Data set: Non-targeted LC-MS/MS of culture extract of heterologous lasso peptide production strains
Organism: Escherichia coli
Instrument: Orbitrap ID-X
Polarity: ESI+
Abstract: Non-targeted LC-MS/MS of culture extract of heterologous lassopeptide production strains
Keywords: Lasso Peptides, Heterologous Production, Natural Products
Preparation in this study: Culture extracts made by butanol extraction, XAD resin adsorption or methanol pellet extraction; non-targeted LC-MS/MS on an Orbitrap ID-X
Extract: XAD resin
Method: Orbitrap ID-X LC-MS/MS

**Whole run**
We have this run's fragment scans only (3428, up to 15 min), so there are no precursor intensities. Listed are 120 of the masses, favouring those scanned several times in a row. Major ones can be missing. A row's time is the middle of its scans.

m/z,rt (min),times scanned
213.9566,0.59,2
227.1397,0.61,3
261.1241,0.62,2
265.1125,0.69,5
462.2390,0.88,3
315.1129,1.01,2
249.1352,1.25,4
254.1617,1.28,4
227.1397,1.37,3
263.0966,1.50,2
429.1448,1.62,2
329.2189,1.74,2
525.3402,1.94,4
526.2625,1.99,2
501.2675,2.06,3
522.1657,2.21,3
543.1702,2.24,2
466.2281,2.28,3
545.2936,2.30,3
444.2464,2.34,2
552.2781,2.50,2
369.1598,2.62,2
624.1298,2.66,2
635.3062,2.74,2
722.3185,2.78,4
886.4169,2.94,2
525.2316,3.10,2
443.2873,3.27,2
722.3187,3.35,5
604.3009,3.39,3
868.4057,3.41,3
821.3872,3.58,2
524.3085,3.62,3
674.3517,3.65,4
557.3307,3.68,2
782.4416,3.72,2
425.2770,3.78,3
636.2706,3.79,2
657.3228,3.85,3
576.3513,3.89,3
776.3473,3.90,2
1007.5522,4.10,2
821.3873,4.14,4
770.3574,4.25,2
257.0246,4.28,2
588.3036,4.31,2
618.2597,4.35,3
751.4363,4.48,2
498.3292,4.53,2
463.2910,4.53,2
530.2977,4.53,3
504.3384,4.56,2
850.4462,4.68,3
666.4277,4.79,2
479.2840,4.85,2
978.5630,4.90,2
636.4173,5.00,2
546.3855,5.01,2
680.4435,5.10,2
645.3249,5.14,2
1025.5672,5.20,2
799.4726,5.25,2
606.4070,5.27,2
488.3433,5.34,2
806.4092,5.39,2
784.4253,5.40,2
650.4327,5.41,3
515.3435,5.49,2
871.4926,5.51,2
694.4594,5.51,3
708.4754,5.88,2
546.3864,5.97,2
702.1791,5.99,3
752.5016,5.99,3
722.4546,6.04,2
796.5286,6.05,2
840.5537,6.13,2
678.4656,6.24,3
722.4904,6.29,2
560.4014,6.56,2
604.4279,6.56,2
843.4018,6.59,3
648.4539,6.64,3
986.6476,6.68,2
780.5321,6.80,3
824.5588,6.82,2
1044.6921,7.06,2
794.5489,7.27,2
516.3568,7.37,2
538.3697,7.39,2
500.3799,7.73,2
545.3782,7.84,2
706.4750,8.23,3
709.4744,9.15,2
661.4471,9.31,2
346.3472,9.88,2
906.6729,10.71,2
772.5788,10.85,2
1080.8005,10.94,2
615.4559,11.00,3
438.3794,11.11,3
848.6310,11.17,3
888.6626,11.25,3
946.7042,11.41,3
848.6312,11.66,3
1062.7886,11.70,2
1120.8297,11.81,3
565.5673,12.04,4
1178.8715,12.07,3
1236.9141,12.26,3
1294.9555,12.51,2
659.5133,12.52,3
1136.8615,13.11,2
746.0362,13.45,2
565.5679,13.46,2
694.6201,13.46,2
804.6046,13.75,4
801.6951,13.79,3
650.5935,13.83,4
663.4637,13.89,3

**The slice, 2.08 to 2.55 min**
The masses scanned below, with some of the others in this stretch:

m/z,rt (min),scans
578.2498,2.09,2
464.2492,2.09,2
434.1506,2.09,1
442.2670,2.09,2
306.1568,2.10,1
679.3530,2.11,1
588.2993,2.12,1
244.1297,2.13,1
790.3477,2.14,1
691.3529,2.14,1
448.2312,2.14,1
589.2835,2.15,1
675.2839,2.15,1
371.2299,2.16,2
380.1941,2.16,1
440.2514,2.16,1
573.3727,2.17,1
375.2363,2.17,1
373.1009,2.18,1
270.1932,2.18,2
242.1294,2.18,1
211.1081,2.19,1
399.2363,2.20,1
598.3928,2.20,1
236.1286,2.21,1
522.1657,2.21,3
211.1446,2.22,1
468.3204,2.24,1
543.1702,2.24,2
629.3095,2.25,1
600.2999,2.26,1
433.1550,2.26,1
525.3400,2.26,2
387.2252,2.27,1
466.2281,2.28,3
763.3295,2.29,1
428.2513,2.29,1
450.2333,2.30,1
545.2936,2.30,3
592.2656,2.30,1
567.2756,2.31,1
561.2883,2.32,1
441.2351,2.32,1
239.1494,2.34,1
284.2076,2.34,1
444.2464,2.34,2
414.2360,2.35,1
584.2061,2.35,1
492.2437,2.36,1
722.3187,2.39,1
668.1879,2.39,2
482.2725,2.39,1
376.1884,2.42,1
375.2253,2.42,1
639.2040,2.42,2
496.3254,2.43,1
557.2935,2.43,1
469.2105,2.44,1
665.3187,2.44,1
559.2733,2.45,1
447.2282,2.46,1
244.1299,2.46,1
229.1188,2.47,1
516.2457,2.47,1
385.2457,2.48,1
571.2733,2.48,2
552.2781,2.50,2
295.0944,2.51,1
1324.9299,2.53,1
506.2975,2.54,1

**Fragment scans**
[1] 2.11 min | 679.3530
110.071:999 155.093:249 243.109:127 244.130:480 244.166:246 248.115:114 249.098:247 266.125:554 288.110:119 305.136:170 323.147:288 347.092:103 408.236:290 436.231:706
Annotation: C29H47N10O9+; most likely C29H46N10O9 as [M+H]+. No structure assigned. Likely class: Polypeptides.
Structure candidates for C29H46N10O9 [M+H]+, most likely first:
  CC(C)CC(NC(=O)CNC(=O)C(CCC(N)=O)NC(=O)C(N)Cc1cnc[nH]1)C(=O)N1CCCC1C(=O)NC(CCC(N)=O)C(=O)O 0.46
  CCC(C)C(NC(=O)CNC(=O)C(CCC(N)=O)NC(=O)C(N)Cc1cnc[nH]1)C(=O)N1CCCC1C(=O)NC(CCC(N)=O)C(=O)O (in silico) 0.05
  none of these 0.49
Fragment ions:
  305.136 C13H17N6O3+
  288.110 C13H14N5O3+
  266.125 C11H16N5O3+
  249.098 C11H13N4O3+
  248.115 C11H14N5O2+
  244.166 C11H22N3O3+
  243.109 C9H15N4O4+
  155.093 C6H11N4O+
  110.071 C5H8N3+

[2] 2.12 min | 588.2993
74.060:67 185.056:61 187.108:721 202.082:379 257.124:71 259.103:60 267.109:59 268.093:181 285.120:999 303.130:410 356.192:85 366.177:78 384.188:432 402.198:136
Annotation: C24H42N7O10+; most likely C24H41N7O10 as [M+H]+. No structure assigned. Likely class: Carboxylic acids and derivatives.
Fragment ions:
  402.198 C16H28N5O7+
  303.130 C11H19N4O6+
  285.120 C11H17N4O5+
  268.093 C11H14N3O5+
  267.109 C11H15N4O4+
  257.124 C10H17N4O4+
  202.082 C7H12N3O4+
  187.108 C8H15N2O3+
  185.056 C7H9N2O4+
  74.060 C3H8NO+

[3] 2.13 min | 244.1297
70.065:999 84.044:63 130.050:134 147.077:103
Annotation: The ion is C10H18N3O4+. Likely class: Carboxylic acids and derivatives. May be an in-source fragment.
Fragment ions:
  147.077 C5H11N2O3+ (loss of C5H7NO)
  130.050 C5H8NO3+
  84.044 C4H6NO+
  70.065 C4H8N+

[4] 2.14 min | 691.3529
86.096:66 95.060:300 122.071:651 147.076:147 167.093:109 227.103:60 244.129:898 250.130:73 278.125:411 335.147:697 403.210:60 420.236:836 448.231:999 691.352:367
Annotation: C30H47N10O9+; most likely C30H46N10O9 as [M+H]+. No structure assigned. Likely class: Polypeptides.
Fragment ions:
  691.352 C30H47N10O9+ precursor
  420.236 C19H30N7O4+
  403.210 C19H27N6O4+
  278.125 C12H16N5O3+
  250.130 C11H16N5O2+
  244.129 C10H18N3O4+
  227.103 C10H15N2O4+
  167.093 C7H11N4O+
  147.076 C5H11N2O3+
  122.071 C6H8N3+
  95.060 C5H7N2+
  86.096 C5H12N+

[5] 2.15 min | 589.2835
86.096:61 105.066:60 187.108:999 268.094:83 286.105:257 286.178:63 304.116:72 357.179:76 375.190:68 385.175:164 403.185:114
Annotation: C24H41N6O11+; most likely C24H40N6O11 as [M+H]+. No structure assigned. Likely class: Carboxylic acids and derivatives.
Structure candidates for C24H40N6O11 [M+H]+, most likely first:
  CC(NC(=O)C1CCCN1C(=O)C(NC(=O)C(NC(=O)C(CC(=O)O)NC(=O)C(N)CO)C(C)O)C(C)C)C(=O)O (in silico) 0.11
  none of these 0.89
Fragment ions:
  403.185 C21H27N2O6+
  385.175 C21H25N2O5+
  187.108 C8H15N2O3+
  105.066 C3H9N2O2+
  86.096 C5H12N+

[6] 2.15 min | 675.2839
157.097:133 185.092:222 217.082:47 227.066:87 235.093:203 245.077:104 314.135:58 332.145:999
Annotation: C27H43N6O14+; most likely C27H42N6O14 as [M+H]+. No structure assigned. Likely class: Polypeptides.
Fragment ions:
  332.145 C13H22N3O7+
  314.135 C13H20N3O6+
  245.077 C9H13N2O6+
  235.093 C8H15N2O6+
  227.066 C9H11N2O5+
  217.082 C8H13N2O5+
  185.092 C8H13N2O3+
  157.097 C7H13N2O2+

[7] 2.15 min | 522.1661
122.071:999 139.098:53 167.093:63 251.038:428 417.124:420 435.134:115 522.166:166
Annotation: Fragments with one fitting formula: 167.093 C7H11N4O+, 139.098 C6H11N4+, 122.071 C6H8N3+. Tentative formulas, best first: C22H28N5O8S+, score 0.18. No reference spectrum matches.

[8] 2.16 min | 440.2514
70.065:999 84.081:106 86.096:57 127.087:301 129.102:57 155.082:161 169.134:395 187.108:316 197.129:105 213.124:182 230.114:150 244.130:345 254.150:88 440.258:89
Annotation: C20H34N5O6+; most likely C20H33N5O6 as [M+H]+. No structure assigned. Likely class: Polypeptides.
Structure candidates for C20H33N5O6 [M+H]+, most likely first:
  CC(NC(=O)C1CCCN1C(=O)CNC(=O)C(NC(=O)C1CCCN1)C(C)C)C(=O)O (in silico) 0.20
  none of these 0.80
Fragment ions:
  254.150 C12H20N3O3+
  244.130 C10H18N3O4+
  230.114 C9H16N3O4+
  213.124 C10H17N2O3+
  197.129 C10H17N2O2+
  187.108 C8H15N2O3+
  169.134 C9H17N2O+
  155.082 C7H11N2O2+
  129.102 C6H13N2O+
  127.087 C6H11N2O+
  86.096 C5H12N+
  84.081 C5H10N+
  70.065 C4H8N+

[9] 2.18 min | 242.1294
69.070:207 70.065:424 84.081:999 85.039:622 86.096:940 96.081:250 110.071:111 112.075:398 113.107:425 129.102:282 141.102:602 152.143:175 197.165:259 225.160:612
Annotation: Ion formula probably C14H16N3O+.

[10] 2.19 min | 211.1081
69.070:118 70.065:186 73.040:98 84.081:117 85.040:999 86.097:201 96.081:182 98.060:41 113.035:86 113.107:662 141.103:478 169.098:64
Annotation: The ion is C10H15N2O3+. Likely class: Carboxylic acids and derivatives.
Structure candidates for C10H14N2O3 [M+H]+, most likely first:
  1-acetyl-3-(2-methylpropylidene)piperazine-2,5-dione, CC(=O)N1CC(=O)NC(=CC(C)C)C1=O 0.16
  none of these 0.84
Fragment ions:
  169.098 C8H13N2O2+ (loss of C2H2O)
  141.103 C7H13N2O+ (loss of C3H2O2)
  113.107 C6H13N2+ (loss of C4H2O3)
  113.035 C4H5N2O2+ (loss of C6H10O)
  98.060 C5H8NO+
  96.081 C6H10N+
  86.097 C5H12N+
  85.040 C3H5N2O+
  84.081 C5H10N+
  73.040 C2H5N2O+
  70.065 C4H8N+
  69.070 C5H9+

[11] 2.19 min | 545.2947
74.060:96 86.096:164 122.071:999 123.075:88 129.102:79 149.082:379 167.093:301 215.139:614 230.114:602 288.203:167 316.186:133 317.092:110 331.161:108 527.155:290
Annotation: C23H41N6O9+; most likely C23H40N6O9 as [M+H]+. No structure assigned. This scan alone may not settle the call.
Fragment ions:
  331.161 C13H23N4O6+
  316.186 C14H26N3O5+
  288.203 C12H26N5O3+
  230.114 C9H16N3O4+
  215.139 C10H19N2O3+
  167.093 C7H11N4O+
  149.082 C7H9N4+
  129.102 C6H13N2O+
  122.071 C6H8N3+
  86.096 C5H12N+
  74.060 C3H8NO+

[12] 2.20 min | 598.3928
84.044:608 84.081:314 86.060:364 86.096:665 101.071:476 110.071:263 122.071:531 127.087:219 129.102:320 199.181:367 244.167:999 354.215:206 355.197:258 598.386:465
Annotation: C28H52N7O7+; most likely C28H51N7O7 as [M+H]+. No structure assigned.
Fragment ions:
  598.386 C28H52N7O7+ precursor
  355.197 C16H27N4O5+
  199.181 C11H23N2O+
  129.102 C6H13N2O+
  127.087 C6H11N2O+
  122.071 C6H8N3+
  110.071 C5H8N3+
  101.071 C4H9N2O+
  86.096 C5H12N+
  86.060 C4H8NO+
  84.081 C5H10N+
  84.044 C4H6NO+

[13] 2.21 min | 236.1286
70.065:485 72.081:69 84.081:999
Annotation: C13H18NO3+; most likely C13H17NO3 as [M+H]+. No structure assigned.
Fragment ions:
  84.081 C5H10N+
  72.081 C4H10N+
  70.065 C4H8N+

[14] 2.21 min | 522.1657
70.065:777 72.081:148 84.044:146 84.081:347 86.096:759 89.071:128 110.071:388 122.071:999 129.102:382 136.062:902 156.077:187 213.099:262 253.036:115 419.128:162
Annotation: Fragments with one fitting formula: 156.077 C6H10N3O2+, 136.062 C5H6N5+, 129.102 C6H13N2O+, 122.071 C6H8N3+, 110.071 C5H8N3+, 89.071 C3H9N2O+, 86.096 C5H12N+, 84.081 C5H10N+, 84.044 C4H6NO+, 72.081 C4H10N+, 70.065 C4H8N+. No formula scored well. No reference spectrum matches.

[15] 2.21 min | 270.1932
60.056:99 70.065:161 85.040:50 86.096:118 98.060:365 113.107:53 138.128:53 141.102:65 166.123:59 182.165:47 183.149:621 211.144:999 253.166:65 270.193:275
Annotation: C12H24N5O2+; most likely C12H23N5O2 as [M+H]+. No structure assigned. Likely class: Carboxylic acids and derivatives.
Structure candidates for C12H23N5O2 [M+H]+, most likely first:
  cyclo(L-Leu-Arg), CC(C)CC1NC(=O)C(CCCNC(=N)N)NC1=O 0.44
  CCC(C)C1NC(=O)C(CCCNC(=N)N)NC1=O (in silico) 0.07
  none of these 0.49
Fragment ions:
  270.193 C12H24N5O2+ precursor
  253.166 C12H21N4O2+ (loss of NH3)
  211.144 C11H19N2O2+ (loss of CH5N3)
  183.149 C10H19N2O+ (loss of C2H5N3O)
  182.165 C10H20N3+ (loss of C2H4N2O2)
  166.123 C10H16NO+
  141.102 C7H13N2O+
  138.128 C9H16N+
  113.107 C6H13N2+
  98.060 C5H8NO+
  86.096 C5H12N+
  85.040 C3H5N2O+
  70.065 C4H8N+

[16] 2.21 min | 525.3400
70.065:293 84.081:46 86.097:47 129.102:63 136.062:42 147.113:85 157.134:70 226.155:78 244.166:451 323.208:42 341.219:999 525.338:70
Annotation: C25H45N6O6+; most likely C25H44N6O6 as [M+H]+. No structure assigned. Likely class: Polypeptides.
Structure candidates for C25H44N6O6 [M+H]+, most likely first:
  CCC(C)C(NC(=O)C(C)N)C(=O)N1CCCC1C(=O)N1CCCC1C(=O)NC(CCCCN)C(=O)O (in silico) 0.15
  CC(C)CC(NC(=O)C(C)N)C(=O)N1CCCC1C(=O)N1CCCC1C(=O)NC(CCCCN)C(=O)O (in silico) 0.09
  none of these 0.76
Fragment ions:
  525.338 C25H45N6O6+ precursor
  341.219 C16H29N4O4+
  323.208 C16H27N4O3+
  244.166 C11H22N3O3+
  226.155 C11H20N3O2+
  157.134 C8H17N2O+
  147.113 C6H15N2O2+
  136.062 C5H6N5+
  129.102 C6H13N2O+
  86.097 C5H12N+
  84.081 C5H10N+
  70.065 C4H8N+

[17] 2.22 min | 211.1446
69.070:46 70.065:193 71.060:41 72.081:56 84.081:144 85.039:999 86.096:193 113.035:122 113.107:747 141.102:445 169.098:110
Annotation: The ion is C11H19N2O2+. Likely class: Carboxylic acids and derivatives.
Fragment ions:
  169.098 C8H13N2O2+ (loss of C3H6)
  141.102 C7H13N2O+ (loss of C4H6O)
  113.107 C6H13N2+ (loss of C5H6O2)
  113.035 C4H5N2O2+ (loss of C7H14)
  86.096 C5H12N+
  85.039 C3H5N2O+
  84.081 C5H10N+
  72.081 C4H10N+
  71.060 C3H7N2+
  70.065 C4H8N+
  69.070 C5H9+

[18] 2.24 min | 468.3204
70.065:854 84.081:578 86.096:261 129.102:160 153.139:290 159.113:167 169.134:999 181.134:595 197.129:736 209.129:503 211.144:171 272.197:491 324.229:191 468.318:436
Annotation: Ion formula probably C23H42N5O5+.
Fragment ions:
  468.318 C23H42N5O5+ precursor
  324.229 C17H30N3O3+
  272.197 C13H26N3O3+
  211.144 C11H19N2O2+
  209.129 C11H17N2O2+
  197.129 C10H17N2O2+
  181.134 C10H17N2O+
  169.134 C9H17N2O+
  159.113 C7H15N2O2+
  153.139 C9H17N2+
  129.102 C6H13N2O+
  86.096 C5H12N+
  84.081 C5H10N+
  70.065 C4H8N+

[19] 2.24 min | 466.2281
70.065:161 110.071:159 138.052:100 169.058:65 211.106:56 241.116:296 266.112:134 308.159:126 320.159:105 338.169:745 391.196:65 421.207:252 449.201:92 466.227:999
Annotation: C19H33N5NaO7+; most likely C19H33N5O7 as [M+Na]+. No structure assigned.
Fragment ions:
  466.227 C19H33N5NaO7+ precursor
  449.201 C19H30N4NaO7+ (loss of NH3)
  421.207 C18H30N4NaO6+ (loss of CH3NO)
  391.196 C17H28N4NaO5+ (loss of C2H5NO2)
  338.169 C14H25N3NaO5+
  320.159 C14H23N3NaO4+
  308.159 C13H23N3NaO4+
  266.112 C10H17N3NaO4+
  241.116 C9H18N2NaO4+
  211.106 C8H16N2NaO3+
  169.058 C5H10N2NaO3+
  138.052 C5H9NNaO2+
  110.071 C5H8N3+
  70.065 C4H8N+

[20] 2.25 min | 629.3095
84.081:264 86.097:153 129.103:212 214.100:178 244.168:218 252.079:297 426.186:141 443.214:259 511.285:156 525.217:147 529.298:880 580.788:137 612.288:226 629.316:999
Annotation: Fragments with one fitting formula: 86.097 C5H12N+, 84.081 C5H10N+. No formula scored well. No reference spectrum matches.

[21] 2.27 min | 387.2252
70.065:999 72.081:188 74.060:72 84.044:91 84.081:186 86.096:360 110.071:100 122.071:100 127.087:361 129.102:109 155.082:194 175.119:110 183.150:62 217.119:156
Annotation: C17H31N4O6+; most likely C17H30N4O6 as [M+H]+. No structure assigned. Likely class: Polypeptides.
Structure candidates for C17H30N4O6 [M+H]+, most likely first:
  CCC(C)C(NC(=O)C1CCCN1C(=O)CN)C(=O)NC(C(=O)O)C(C)O (in silico) 0.12
  none of these 0.88
Fragment ions:
  217.119 C9H17N2O4+
  183.150 C10H19N2O+
  175.119 C6H15N4O2+
  155.082 C7H11N2O2+
  129.102 C6H13N2O+
  127.087 C6H11N2O+
  122.071 C6H8N3+
  110.071 C5H8N3+
  86.096 C5H12N+
  84.081 C5H10N+
  84.044 C4H6NO+
  74.060 C3H8NO+
  72.081 C4H10N+
  70.065 C4H8N+

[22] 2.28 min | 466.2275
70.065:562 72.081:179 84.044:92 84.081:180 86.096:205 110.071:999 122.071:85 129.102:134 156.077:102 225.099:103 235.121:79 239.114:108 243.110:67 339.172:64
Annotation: C19H33N5NaO7+; most likely C19H33N5O7 as [M+Na]+. No structure assigned. This scan alone may not settle the call.
Fragment ions:
  239.114 C10H15N4O3+
  225.099 C9H13N4O3+
  156.077 C6H10N3O2+
  129.102 C6H13N2O+
  122.071 C6H8N3+
  110.071 C5H8N3+
  86.096 C5H12N+
  84.081 C5H10N+
  84.044 C4H6NO+
  72.081 C4H10N+
  70.065 C4H8N+

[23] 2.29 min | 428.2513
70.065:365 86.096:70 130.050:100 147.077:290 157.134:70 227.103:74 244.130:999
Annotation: C19H34N5O6+; most likely C19H33N5O6 as [M+H]+. No structure assigned. Likely class: Polypeptides.
Structure candidates for C19H33N5O6 [M+H]+, most likely first:
  CCC(C)C(NC(=O)C(C)N)C(=O)N1CCCC1C(=O)NC(CCC(N)=O)C(=O)O (in silico) 0.10
  CC(C)CC(NC(=O)C(C)N)C(=O)N1CCCC1C(=O)NC(CCC(N)=O)C(=O)O (in silico) 0.07
  none of these 0.83
Fragment ions:
  244.130 C10H18N3O4+
  227.103 C10H15N2O4+
  157.134 C8H17N2O+
  147.077 C5H11N2O3+
  130.050 C5H8NO3+
  86.096 C5H12N+
  70.065 C4H8N+

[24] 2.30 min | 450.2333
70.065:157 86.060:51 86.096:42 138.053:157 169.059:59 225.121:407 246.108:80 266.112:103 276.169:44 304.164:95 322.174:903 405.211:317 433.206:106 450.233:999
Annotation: Appears at about the same time as scan 23, and together they fit one molecule, C19H33N5O6, as [M+H]+ there and [M+Na]+ here. That would make the ion C19H33N5NaO6+.
Structure candidates for C19H33N5O6 [M+Na]+, most likely first:
  CC(C)CC(NC(=O)C(C)N)C(=O)N1CCCC1C(=O)NC(CCC(N)=O)C(=O)O (in silico) 0.14
  CCC(C)C(NC(=O)C(C)N)C(=O)N1CCCC1C(=O)NC(CCC(N)=O)C(=O)O (in silico) 0.05
  none of these 0.81
Fragment ions:
  450.233 C19H33N5NaO6+ precursor
  433.206 C19H30N4NaO6+ (loss of NH3)
  405.211 C18H30N4NaO5+ (loss of CH3NO)
  322.174 C14H25N3NaO4+
  304.164 C14H23N3NaO3+
  276.169 C13H23N3NaO2+
  266.112 C10H17N3NaO4+
  246.108 C9H16N3O5+
  225.121 C9H18N2NaO3+
  169.059 C5H10N2NaO3+
  138.053 C5H9NNaO2+
  86.096 C5H12N+
  86.060 C4H8NO+
  70.065 C4H8N+

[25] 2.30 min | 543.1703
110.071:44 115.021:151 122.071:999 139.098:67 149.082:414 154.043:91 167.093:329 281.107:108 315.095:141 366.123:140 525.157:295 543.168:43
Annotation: Losses from the precursor: H2O to 525.157. Fragments with one fitting formula: 167.093 C7H11N4O+, 149.082 C7H9N4+, 139.098 C6H11N4+, 122.071 C6H8N3+. Tentative formulas, best first: C29H27N4O5S+, score 0.21. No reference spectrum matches.

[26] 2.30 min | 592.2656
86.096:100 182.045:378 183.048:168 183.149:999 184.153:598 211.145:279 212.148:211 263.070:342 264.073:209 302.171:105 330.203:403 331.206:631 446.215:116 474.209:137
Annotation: Fragments with one fitting formula: 86.096 C5H12N+. No formula scored well. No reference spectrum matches.

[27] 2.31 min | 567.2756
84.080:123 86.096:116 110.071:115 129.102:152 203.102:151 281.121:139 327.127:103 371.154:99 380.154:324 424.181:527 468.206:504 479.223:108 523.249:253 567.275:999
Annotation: Appears at about the same time as scan 11, and together they fit one molecule, C23H40N6O9, as [M+H]+ there and [M+Na]+ here. So this ion is probably C23H40N6NaO9+.
Structure candidates for C23H40N6O9 [M+Na]+, most likely first:
  CC(C)C(NC(=O)C1CCCN1C(=O)C(NC(=O)C(CCC(N)=O)NC(=O)C(N)C(C)O)C(C)O)C(=O)O (in silico) 0.13
  none of these 0.87
Fragment ions:
  567.275 C23H40N6NaO9+ precursor
  523.249 C21H36N6NaO8+ (loss of C2H4O)
  479.223 C19H32N6NaO7+ (loss of C4H8O2)
  468.206 C18H31N5NaO8+ (loss of C5H9NO)
  424.181 C16H27N5NaO7+
  380.154 C14H23N5NaO6+
  371.154 C13H24N4NaO7+
  129.102 C6H13N2O+
  110.071 C5H8N3+
  86.096 C5H12N+
  84.080 C5H10N+

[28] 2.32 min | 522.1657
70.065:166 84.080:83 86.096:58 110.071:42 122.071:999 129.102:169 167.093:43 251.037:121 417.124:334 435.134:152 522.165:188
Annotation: The ion is best explained as C20H22F2N9O6+.
Fragment ions:
  522.165 C20H22F2N9O6+ precursor
  417.124 C17H15F2N8O3+
  167.093 C7H11N4O+
  129.102 C6H13N2O+
  122.071 C6H8N3+
  110.071 C5H8N3+
  86.096 C5H12N+
  84.080 C5H10N+
  70.065 C4H8N+

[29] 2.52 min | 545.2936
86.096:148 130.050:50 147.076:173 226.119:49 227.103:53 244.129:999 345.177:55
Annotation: C23H41N6O9+; most likely C23H40N6O9 as [M+H]+. No structure assigned.
Fragment ions:
  345.177 C14H25N4O6+
  244.129 C10H18N3O4+
  227.103 C10H15N2O4+
  226.119 C10H16N3O3+
  147.076 C5H11N2O3+
  130.050 C5H8NO3+
  86.096 C5H12N+

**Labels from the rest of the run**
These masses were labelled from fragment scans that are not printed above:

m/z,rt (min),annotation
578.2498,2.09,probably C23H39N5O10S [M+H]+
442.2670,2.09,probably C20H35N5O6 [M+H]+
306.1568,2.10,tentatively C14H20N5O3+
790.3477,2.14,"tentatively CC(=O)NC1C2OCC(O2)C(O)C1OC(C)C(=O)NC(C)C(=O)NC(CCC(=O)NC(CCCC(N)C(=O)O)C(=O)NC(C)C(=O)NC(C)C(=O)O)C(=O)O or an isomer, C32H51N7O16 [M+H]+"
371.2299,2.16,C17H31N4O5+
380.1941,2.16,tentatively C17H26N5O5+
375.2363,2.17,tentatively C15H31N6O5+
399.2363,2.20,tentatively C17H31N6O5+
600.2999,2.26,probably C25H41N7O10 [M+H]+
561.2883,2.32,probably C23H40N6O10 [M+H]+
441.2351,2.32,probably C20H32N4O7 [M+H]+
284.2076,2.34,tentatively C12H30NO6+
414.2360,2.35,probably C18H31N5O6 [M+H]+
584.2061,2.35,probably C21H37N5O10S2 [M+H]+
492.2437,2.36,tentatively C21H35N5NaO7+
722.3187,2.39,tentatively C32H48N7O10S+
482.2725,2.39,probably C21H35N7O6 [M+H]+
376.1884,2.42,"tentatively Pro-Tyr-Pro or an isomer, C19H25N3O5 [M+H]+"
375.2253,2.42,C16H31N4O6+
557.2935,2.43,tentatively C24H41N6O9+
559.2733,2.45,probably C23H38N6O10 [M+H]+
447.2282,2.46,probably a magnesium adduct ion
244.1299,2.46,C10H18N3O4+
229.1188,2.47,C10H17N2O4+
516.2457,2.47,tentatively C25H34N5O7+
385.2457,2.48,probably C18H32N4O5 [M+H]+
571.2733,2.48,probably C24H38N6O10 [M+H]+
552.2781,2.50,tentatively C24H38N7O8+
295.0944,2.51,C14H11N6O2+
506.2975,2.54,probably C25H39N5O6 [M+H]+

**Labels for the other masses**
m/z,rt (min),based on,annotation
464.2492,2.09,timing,probably [M+Na]+ of the molecule that gives 442.2670 (C20H35N5O6)
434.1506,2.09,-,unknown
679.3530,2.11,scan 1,probably C29H46N10O9 [M+H]+
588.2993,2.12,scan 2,probably C24H41N7O10 [M+H]+
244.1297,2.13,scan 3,C10H18N3O4+
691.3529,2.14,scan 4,probably C30H46N10O9 [M+H]+
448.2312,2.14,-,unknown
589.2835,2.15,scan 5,probably C24H40N6O11 [M+H]+
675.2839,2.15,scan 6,probably C27H42N6O14 [M+H]+
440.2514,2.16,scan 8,probably C20H33N5O6 [M+H]+
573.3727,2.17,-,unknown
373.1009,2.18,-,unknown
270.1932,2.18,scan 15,probably C12H23N5O2 [M+H]+
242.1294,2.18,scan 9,tentatively C14H16N3O+
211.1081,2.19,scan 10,C10H15N2O3+
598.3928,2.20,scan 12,probably C28H51N7O7 [M+H]+
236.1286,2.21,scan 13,probably C13H17NO3 [M+H]+
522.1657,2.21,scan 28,C20H22F2N9O6+
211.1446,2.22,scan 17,C11H19N2O2+
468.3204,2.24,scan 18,tentatively C23H42N5O5+
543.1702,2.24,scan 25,unknown
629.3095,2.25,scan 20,unknown
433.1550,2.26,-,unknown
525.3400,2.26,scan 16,probably C25H44N6O6 [M+H]+
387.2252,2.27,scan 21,probably C17H30N4O6 [M+H]+
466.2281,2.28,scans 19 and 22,probably C19H33N5O7 [M+Na]+
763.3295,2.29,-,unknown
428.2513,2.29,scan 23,probably C19H33N5O6 [M+H]+
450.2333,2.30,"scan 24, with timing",probably [M+Na]+ of the molecule that gives 428.2513 (C19H33N5O6)
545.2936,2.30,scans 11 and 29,probably C23H40N6O9 [M+H]+
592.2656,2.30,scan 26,unknown
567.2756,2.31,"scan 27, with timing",probably [M+Na]+ of the molecule that gives 545.2936 (C23H40N6O9)
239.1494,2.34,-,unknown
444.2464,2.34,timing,probably [M+H]+ of the molecule that gives 466.2281 (C19H33N5O7)
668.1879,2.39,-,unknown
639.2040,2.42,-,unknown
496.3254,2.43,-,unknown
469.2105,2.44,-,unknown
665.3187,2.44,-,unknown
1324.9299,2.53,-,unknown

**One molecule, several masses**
- At 2.09 min, 2 masses probably come from one molecule, C20H35N5O6: 442.2670 [M+H]+ and 464.2492 [M+Na]+.
- At 2.28 min, 2 masses probably come from one molecule, C19H33N5O7: 466.2281 [M+Na]+ and 444.2464 [M+H]+.
- At 2.29 min, 2 masses probably come from one molecule, C19H33N5O6: 428.2513 [M+H]+ and 450.2333 [M+Na]+.
- At 2.30 min, 2 masses probably come from one molecule, C23H40N6O9: 545.2936 [M+H]+ and 567.2756 [M+Na]+.